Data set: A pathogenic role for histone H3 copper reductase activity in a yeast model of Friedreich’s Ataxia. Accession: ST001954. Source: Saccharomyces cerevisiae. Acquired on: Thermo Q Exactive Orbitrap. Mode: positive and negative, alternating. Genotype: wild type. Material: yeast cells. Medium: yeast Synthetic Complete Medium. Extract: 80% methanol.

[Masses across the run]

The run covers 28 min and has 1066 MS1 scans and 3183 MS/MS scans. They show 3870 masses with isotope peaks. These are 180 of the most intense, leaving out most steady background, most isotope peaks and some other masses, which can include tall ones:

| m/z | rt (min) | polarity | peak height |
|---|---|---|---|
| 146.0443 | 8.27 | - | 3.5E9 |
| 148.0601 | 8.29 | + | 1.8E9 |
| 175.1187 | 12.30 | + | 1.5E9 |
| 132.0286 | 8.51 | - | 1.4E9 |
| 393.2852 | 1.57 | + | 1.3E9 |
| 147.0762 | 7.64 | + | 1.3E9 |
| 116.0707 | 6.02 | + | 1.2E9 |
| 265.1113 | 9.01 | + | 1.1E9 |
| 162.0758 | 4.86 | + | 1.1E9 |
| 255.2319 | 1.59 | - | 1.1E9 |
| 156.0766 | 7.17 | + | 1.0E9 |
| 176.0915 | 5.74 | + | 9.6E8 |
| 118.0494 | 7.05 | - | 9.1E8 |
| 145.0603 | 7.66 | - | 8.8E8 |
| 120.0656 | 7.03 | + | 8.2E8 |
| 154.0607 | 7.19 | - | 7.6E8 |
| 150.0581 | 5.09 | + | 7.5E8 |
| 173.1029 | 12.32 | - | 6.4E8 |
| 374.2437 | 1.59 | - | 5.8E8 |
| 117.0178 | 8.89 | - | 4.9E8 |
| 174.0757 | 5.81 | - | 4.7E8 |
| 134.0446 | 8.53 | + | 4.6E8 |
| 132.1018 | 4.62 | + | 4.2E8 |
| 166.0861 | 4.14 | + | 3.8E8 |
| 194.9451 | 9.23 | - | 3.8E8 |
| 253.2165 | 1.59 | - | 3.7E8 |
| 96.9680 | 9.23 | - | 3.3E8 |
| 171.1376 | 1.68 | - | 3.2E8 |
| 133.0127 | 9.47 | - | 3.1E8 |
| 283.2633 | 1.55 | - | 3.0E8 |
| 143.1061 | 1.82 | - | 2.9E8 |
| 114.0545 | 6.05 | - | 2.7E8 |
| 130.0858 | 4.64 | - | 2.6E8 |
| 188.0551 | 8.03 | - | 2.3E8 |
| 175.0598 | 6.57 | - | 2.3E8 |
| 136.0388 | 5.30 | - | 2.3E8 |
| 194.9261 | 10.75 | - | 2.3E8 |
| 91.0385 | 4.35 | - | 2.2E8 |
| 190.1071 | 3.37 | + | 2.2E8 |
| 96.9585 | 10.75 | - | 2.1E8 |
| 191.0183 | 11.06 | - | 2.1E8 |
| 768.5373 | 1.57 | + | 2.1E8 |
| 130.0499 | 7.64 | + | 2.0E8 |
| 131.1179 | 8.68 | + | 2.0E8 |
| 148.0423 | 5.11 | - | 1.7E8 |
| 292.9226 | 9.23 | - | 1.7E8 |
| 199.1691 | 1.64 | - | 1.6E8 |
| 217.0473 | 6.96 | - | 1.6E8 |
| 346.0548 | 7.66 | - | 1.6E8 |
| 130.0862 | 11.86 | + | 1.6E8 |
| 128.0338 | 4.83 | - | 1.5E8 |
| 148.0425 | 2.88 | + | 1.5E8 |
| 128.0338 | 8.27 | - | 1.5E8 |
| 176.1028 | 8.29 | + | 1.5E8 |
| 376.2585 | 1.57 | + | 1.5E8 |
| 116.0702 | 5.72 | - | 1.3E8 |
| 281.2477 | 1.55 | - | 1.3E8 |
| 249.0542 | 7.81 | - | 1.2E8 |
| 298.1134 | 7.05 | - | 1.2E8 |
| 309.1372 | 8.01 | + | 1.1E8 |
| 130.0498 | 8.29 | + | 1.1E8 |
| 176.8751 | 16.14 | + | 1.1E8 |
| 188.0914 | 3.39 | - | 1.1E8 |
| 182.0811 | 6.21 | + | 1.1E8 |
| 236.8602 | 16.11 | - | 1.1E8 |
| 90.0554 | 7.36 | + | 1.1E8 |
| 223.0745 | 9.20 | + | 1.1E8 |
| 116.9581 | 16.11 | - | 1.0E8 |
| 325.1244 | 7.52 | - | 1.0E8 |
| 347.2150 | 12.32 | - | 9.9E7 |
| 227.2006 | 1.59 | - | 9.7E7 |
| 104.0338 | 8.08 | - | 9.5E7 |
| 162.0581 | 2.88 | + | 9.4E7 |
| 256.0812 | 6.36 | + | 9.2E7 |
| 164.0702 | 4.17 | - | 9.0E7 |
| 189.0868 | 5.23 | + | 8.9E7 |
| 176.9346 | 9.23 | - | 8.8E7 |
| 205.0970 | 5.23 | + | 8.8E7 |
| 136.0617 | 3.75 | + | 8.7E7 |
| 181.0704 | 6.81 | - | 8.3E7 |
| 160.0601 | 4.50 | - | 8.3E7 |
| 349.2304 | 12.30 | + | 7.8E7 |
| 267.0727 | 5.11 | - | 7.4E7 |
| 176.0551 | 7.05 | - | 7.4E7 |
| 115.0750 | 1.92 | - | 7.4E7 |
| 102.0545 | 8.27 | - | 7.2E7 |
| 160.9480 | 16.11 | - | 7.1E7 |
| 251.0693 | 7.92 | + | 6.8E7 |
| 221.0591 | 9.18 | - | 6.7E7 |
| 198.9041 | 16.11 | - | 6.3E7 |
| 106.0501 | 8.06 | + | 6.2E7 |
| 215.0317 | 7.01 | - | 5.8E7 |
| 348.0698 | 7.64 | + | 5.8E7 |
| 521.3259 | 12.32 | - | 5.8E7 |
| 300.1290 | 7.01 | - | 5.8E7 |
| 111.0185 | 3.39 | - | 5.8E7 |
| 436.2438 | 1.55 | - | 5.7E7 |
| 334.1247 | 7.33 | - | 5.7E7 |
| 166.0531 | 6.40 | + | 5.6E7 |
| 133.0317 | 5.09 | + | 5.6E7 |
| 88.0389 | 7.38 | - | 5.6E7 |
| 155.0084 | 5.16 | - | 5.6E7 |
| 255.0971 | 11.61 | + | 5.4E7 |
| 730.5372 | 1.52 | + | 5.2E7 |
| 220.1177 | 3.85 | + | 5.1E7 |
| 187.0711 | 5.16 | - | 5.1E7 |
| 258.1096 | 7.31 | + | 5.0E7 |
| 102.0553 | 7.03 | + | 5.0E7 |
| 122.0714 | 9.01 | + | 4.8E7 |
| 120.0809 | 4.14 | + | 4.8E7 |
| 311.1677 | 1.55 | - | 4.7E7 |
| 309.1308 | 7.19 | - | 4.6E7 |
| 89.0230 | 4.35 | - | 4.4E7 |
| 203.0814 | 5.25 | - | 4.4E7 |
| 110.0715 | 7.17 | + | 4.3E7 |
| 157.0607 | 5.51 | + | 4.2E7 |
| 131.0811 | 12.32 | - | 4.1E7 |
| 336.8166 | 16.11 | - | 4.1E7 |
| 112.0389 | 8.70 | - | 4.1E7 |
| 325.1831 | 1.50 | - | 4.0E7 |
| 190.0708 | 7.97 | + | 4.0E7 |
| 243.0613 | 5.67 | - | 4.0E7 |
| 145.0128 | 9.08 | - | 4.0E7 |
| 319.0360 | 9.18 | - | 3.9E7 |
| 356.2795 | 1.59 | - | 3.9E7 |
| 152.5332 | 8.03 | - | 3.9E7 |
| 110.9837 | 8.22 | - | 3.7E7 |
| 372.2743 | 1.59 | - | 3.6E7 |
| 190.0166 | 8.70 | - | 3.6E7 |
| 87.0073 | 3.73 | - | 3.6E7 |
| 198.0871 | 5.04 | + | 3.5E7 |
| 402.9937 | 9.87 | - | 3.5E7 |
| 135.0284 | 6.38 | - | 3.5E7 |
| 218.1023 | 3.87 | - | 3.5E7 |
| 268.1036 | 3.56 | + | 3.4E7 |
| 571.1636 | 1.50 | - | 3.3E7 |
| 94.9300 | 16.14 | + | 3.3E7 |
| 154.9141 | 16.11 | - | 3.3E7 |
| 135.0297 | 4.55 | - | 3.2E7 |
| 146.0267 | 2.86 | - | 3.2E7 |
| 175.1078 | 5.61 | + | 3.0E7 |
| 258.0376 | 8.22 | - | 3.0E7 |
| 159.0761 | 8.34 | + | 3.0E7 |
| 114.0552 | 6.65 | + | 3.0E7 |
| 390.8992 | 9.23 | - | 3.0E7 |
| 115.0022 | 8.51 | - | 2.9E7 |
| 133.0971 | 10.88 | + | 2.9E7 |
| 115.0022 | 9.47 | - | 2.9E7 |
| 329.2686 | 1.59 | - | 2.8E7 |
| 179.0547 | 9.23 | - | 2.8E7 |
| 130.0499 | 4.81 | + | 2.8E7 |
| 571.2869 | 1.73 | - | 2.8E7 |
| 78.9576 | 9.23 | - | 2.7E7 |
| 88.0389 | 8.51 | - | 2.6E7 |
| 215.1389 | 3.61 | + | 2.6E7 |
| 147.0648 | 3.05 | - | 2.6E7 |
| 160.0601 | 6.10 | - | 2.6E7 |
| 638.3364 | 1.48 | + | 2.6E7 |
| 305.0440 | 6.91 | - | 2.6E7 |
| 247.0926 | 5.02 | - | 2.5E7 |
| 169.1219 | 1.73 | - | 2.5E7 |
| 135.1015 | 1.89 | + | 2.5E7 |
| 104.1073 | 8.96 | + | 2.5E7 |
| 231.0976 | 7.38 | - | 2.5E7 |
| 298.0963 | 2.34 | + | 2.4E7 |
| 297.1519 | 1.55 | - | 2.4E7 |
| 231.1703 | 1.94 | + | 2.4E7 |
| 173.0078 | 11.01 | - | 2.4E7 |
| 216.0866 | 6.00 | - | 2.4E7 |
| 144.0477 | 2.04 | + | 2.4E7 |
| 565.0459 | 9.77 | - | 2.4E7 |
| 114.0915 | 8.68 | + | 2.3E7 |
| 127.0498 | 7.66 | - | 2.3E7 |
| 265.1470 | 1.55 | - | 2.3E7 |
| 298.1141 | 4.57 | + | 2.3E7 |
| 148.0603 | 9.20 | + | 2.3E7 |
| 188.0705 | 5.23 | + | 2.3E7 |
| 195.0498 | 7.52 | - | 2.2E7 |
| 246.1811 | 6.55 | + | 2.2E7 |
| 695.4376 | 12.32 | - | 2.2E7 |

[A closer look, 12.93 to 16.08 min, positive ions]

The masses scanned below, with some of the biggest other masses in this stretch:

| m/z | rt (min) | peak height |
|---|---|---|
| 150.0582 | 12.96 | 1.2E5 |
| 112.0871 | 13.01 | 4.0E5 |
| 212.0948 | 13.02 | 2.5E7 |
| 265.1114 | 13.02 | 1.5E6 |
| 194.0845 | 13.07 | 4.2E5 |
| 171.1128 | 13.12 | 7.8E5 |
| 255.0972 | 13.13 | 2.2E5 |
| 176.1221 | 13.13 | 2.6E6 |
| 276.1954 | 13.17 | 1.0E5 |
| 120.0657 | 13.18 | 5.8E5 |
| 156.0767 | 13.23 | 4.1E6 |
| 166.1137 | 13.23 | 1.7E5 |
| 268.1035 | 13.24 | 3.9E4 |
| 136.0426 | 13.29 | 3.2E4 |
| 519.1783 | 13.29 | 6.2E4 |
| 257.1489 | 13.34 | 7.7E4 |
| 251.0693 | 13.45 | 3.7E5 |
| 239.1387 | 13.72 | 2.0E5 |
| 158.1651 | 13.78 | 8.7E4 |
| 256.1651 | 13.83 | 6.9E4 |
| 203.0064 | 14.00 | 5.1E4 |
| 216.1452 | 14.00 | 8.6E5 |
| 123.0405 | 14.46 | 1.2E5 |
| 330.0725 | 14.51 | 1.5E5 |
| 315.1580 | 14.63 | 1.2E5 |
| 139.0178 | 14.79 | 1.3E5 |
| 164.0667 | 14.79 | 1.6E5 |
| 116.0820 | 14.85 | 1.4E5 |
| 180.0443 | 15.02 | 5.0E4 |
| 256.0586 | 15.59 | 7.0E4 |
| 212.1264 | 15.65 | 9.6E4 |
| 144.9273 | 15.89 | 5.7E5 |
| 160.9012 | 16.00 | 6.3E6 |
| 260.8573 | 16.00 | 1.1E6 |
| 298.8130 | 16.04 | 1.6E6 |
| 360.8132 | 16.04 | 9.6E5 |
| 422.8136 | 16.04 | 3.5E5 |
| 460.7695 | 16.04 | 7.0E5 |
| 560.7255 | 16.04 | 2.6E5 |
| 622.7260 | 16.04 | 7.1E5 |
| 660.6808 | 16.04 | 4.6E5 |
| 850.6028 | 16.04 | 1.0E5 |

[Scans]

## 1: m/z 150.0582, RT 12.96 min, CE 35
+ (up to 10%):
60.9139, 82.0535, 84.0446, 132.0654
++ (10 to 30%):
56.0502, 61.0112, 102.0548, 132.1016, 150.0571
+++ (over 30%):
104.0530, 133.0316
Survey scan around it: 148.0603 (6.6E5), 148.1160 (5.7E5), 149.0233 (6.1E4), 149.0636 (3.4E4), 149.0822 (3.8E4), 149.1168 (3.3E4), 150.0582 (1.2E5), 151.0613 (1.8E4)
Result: Level 2: Methionine | C5H11NO2S | [M+H]+ | OC(=O)C(N)CCSC.
Peak assignments: 56.0502 C3H6N+ loss of C2H6O2S | 61.0112 C2H5S+ loss of C3H7NO2 | 84.0446 C4H6NO+ | 102.0548 C4H8NO2+ loss of CH4S | 104.0530 C4H10NS+ loss of CH2O2 | 133.0316 C5H9O2S+ loss of NH3 | 150.0571 C5H12NO2S+ precursor

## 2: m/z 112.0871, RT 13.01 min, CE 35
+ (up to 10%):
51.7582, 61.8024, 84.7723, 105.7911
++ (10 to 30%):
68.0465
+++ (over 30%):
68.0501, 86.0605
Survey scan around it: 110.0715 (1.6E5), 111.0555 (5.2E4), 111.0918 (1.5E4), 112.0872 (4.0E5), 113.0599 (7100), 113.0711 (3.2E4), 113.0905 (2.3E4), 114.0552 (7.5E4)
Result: Ion formula probably C5H10N3+.
Possible structures for C5H9N3 [M+H]+ (probability): Histamine, NCCc1c[nH]cn1: 0.11 | something else: 0.89
Peak assignments: 68.0501 C4H6N+ loss of CH4N2

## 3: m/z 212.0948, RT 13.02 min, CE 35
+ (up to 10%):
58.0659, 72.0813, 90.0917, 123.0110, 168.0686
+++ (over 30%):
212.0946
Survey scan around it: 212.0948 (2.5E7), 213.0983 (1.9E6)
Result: Ion formula C7H18NO4S+; adduct and structure open. Likely class: Organic sulfonic acids and derivatives.
Peak assignments: 58.0659 C3H8N+ | 72.0813 C4H10N+ | 90.0917 C4H12NO+ | 123.0110 C3H7O3S+ loss of C4H11NO | 168.0686 C5H14NO3S+ loss of C2H4O | 212.0946 C7H18NO4S+ precursor

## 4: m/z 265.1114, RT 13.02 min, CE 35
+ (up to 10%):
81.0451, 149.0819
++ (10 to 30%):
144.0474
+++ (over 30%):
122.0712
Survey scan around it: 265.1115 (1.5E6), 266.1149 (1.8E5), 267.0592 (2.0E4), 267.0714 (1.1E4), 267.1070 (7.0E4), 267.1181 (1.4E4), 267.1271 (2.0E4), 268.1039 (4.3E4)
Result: Ion formula C12H17N4OS+; adduct and structure open.
Peak assignments: 122.0712 C6H8N3+ | 144.0474 C6H10NOS+

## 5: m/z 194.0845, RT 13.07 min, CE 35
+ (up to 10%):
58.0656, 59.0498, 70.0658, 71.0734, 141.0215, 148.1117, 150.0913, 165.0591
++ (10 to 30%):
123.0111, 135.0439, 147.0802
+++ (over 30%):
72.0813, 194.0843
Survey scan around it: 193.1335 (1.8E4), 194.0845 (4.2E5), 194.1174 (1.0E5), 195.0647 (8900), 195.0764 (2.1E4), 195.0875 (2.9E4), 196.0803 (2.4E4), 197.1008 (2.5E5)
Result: [M+H-H2O]+ of C7H17NO4S; a weak lead is 3-[2-hydroxypropyl(methyl)amino]propane-1-sulfonic acid, CC(O)CN(C)CCCS(=O)(=O)O or something close to it.
Possible structures for C7H17NO4S [M+H-H2O]+ (probability): 3-[2-hydroxypropyl(methyl)amino]propane-1-sulfonic acid, CC(O)CN(C)CCCS(=O)(=O)O: 0.27 | C[N+](C)(CCO)CCCS(=O)(=O)[O-]: 0.03 | something else: 0.70
Peak assignments: 58.0656 C3H8N+ | 72.0813 C4H10N+ | 123.0111 C3H7O3S+ loss of C4H9N | 194.0843 C7H16NO3S+ precursor

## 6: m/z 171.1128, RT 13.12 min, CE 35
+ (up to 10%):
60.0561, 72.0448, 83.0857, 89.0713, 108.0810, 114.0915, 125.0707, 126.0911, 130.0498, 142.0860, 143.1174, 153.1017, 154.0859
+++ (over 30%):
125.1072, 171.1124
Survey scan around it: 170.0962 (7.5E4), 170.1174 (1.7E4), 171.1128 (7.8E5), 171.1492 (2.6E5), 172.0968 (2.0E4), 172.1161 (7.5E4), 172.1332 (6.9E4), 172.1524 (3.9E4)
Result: Ion formula C8H15N2O2+; adduct and structure open.
Peak assignments: 72.0448 C3H6NO+ loss of C5H9NO | 83.0857 C6H11+ loss of C2H4N2O2 | 89.0713 C3H9N2O+ loss of C5H6O | 114.0915 C6H12NO+ loss of C2H3NO | 125.1072 C7H13N2+ loss of CH2O2 | 126.0911 C7H12NO+ loss of CH3NO | 142.0860 C7H12NO2+ loss of CH3N | 143.1174 C7H15N2O+ loss of CO | 153.1017 C8H13N2O+ loss of H2O | 154.0859 C8H12NO2+ loss of NH3 | 171.1124 C8H15N2O2+ precursor

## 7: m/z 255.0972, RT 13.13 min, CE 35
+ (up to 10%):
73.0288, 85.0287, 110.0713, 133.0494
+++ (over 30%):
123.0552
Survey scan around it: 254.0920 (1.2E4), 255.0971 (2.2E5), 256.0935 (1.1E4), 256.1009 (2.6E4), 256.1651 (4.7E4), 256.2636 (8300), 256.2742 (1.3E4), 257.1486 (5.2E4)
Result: Putatively Nicotinamide riboside (C11H15N2O5, [M]+): NC(=O)c1ccc[n+](C2OC(CO)C(O)C2O)c1.
Peak assignments: 73.0288 C3H5O2+ | 85.0287 C4H5O2+ | 123.0552 C6H7N2O+ | 133.0494 C5H9O4+ (*C1OC(CO)C(O)C1O)

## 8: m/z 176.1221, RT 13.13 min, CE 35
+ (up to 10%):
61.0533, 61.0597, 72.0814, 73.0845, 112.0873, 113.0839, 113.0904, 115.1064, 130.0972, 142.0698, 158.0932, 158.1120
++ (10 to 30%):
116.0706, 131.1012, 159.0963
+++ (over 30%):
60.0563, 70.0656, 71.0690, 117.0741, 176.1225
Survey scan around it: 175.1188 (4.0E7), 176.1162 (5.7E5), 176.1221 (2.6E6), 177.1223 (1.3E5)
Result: Ion formula C6H15N4O2+; adduct and structure open. The selected precursor is its M+1 isotope peak.

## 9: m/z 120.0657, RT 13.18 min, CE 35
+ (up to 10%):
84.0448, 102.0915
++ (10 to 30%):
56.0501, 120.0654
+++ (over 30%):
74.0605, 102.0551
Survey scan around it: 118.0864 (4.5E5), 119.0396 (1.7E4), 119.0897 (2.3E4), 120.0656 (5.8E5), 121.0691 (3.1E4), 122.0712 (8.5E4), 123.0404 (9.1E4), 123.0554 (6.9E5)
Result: Ion C4H10NO3+, likely [M+H]+ of C4H9NO3; structure open.
Peak assignments: 56.0501 C3H6N+ loss of CH2O2 + H2O | 74.0605 C3H8NO+ loss of CH2O2 | 84.0448 C4H6NO+ loss of 2 H2O | 102.0551 C4H8NO2+ loss of H2O | 120.0654 C4H10NO3+ precursor

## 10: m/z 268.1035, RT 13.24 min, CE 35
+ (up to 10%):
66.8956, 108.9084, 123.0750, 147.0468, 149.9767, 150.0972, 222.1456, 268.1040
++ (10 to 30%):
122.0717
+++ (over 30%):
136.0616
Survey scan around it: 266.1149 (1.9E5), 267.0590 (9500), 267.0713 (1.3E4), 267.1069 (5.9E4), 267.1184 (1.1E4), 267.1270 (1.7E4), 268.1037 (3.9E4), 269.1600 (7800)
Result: [M+H]+ of C10H13N5O4; a weak lead is Adenosine, Nc1ncnc2c1ncn2C1OC(CO)C(O)C1O or something close to it.
Possible structures for C10H13N5O4 [M+H]+ (probability): Adenosine, Nc1ncnc2c1ncn2C1OC(CO)C(O)C1O: 0.14 | something else: 0.86
Peak assignments: 122.0717 C6H8N3+ | 136.0616 C5H6N5+ | 268.1040 C10H14N5O4+ precursor

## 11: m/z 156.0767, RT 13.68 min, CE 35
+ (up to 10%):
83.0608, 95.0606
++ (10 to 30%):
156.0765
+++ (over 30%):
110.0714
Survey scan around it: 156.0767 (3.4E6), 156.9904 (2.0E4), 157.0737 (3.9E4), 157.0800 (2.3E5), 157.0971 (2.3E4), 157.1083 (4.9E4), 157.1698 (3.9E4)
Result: [M+H]+ of C6H9N3O2; probably histidine, NC(Cc1c[nH]cn1)C(=O)O or a near isomer.
Possible structures for C6H9N3O2 [M+H]+ (probability): histidine, NC(Cc1c[nH]cn1)C(=O)O: 0.49 | something else: 0.51
Peak assignments: 95.0606 C5H7N2+ loss of CH3NO2 | 110.0714 C5H8N3+ loss of CH2O2 | 156.0765 C6H10N3O2+ precursor

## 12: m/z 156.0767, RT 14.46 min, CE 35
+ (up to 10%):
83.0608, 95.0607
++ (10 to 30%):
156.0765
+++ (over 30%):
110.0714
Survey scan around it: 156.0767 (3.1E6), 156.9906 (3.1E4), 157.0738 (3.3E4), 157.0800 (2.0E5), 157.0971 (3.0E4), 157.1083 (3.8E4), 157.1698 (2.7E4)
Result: [M+H]+ of C6H9N3O2; probably histidine, NC(Cc1c[nH]cn1)C(=O)O or a near isomer.
Possible structures for C6H9N3O2 [M+H]+ (probability): histidine, NC(Cc1c[nH]cn1)C(=O)O: 0.49 | something else: 0.51
Peak assignments: 95.0607 C5H7N2+ loss of CH3NO2 | 110.0714 C5H8N3+ loss of CH2O2 | 156.0765 C6H10N3O2+ precursor

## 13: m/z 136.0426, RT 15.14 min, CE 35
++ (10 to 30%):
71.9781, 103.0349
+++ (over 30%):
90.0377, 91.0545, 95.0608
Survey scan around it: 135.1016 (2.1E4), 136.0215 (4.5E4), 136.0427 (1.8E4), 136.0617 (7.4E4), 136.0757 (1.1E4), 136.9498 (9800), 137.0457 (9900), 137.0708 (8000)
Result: Precursor loses CH2O2 to 90.0377. No formula scored well. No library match. The spectrum may be mixed.

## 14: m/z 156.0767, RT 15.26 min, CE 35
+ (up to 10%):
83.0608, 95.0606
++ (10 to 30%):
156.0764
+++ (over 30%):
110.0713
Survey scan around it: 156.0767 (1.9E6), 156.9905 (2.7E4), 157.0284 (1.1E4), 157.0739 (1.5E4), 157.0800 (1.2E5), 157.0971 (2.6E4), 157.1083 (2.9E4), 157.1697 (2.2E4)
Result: [M+H]+ of C6H9N3O2; probably histidine, NC(Cc1c[nH]cn1)C(=O)O or a near isomer. Likely class: Carboxylic acids and derivatives.
Possible structures for C6H9N3O2 [M+H]+ (probability): histidine, NC(Cc1c[nH]cn1)C(=O)O: 0.49 | something else: 0.51
Peak assignments: 95.0606 C5H7N2+ loss of CH3NO2 | 110.0713 C5H8N3+ loss of CH2O2 | 156.0764 C6H10N3O2+ precursor

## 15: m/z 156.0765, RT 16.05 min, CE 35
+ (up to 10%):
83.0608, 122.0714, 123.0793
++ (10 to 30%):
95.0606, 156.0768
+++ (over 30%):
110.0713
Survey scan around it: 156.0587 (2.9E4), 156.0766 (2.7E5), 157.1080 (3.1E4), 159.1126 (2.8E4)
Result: [M+H]+ of C6H9N3O2; probably histidine, NC(Cc1c[nH]cn1)C(=O)O or a near isomer. Likely class: Carboxylic acids and derivatives.
Possible structures for C6H9N3O2 [M+H]+ (probability): histidine, NC(Cc1c[nH]cn1)C(=O)O: 0.48 | something else: 0.52
Peak assignments: 95.0606 C5H7N2+ loss of CH3NO2 | 110.0713 C5H8N3+ loss of CH2O2 | 156.0768 C6H10N3O2+ precursor

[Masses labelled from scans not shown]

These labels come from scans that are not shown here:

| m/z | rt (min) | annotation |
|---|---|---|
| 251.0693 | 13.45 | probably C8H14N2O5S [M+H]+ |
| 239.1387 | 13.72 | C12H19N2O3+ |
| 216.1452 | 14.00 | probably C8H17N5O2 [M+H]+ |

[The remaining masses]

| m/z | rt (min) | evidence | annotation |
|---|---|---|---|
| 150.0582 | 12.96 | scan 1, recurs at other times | putatively Methionine, C5H11NO2S [M+H]+ (perhaps background, or a peak's tail) |
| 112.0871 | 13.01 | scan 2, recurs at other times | tentatively C5H10N3+ (perhaps background, or a peak's tail) |
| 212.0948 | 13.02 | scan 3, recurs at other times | C7H18NO4S+ (perhaps background, or a peak's tail) |
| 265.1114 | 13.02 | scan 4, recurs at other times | C12H17N4OS+ (perhaps background, or a peak's tail) |
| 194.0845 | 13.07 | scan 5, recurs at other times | tentatively 3-[2-hydroxypropyl(methyl)amino]propane-1-sulfonic acid or an isomer, C7H17NO4S [M+H-H2O]+, usually a lab contaminant (perhaps background, or a peak's tail) |
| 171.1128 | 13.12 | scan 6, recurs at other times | C8H15N2O2+ (perhaps background, or a peak's tail) |
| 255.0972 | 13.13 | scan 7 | putatively Nicotinamide riboside, C11H15N2O5 [M]+ |
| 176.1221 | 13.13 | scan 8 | perhaps an isotope peak of C6H15N4O2+ |
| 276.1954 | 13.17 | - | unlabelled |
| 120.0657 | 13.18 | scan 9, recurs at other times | probably C4H9NO3 [M+H]+ (perhaps background, or a peak's tail) |
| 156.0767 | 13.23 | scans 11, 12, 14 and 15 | likely histidine or an isomer, C6H9N3O2 [M+H]+ |
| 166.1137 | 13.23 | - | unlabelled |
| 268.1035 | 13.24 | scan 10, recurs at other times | tentatively Adenosine or an isomer, C10H13N5O4 [M+H]+ (perhaps background, or a peak's tail) |
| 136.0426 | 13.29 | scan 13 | unlabelled |
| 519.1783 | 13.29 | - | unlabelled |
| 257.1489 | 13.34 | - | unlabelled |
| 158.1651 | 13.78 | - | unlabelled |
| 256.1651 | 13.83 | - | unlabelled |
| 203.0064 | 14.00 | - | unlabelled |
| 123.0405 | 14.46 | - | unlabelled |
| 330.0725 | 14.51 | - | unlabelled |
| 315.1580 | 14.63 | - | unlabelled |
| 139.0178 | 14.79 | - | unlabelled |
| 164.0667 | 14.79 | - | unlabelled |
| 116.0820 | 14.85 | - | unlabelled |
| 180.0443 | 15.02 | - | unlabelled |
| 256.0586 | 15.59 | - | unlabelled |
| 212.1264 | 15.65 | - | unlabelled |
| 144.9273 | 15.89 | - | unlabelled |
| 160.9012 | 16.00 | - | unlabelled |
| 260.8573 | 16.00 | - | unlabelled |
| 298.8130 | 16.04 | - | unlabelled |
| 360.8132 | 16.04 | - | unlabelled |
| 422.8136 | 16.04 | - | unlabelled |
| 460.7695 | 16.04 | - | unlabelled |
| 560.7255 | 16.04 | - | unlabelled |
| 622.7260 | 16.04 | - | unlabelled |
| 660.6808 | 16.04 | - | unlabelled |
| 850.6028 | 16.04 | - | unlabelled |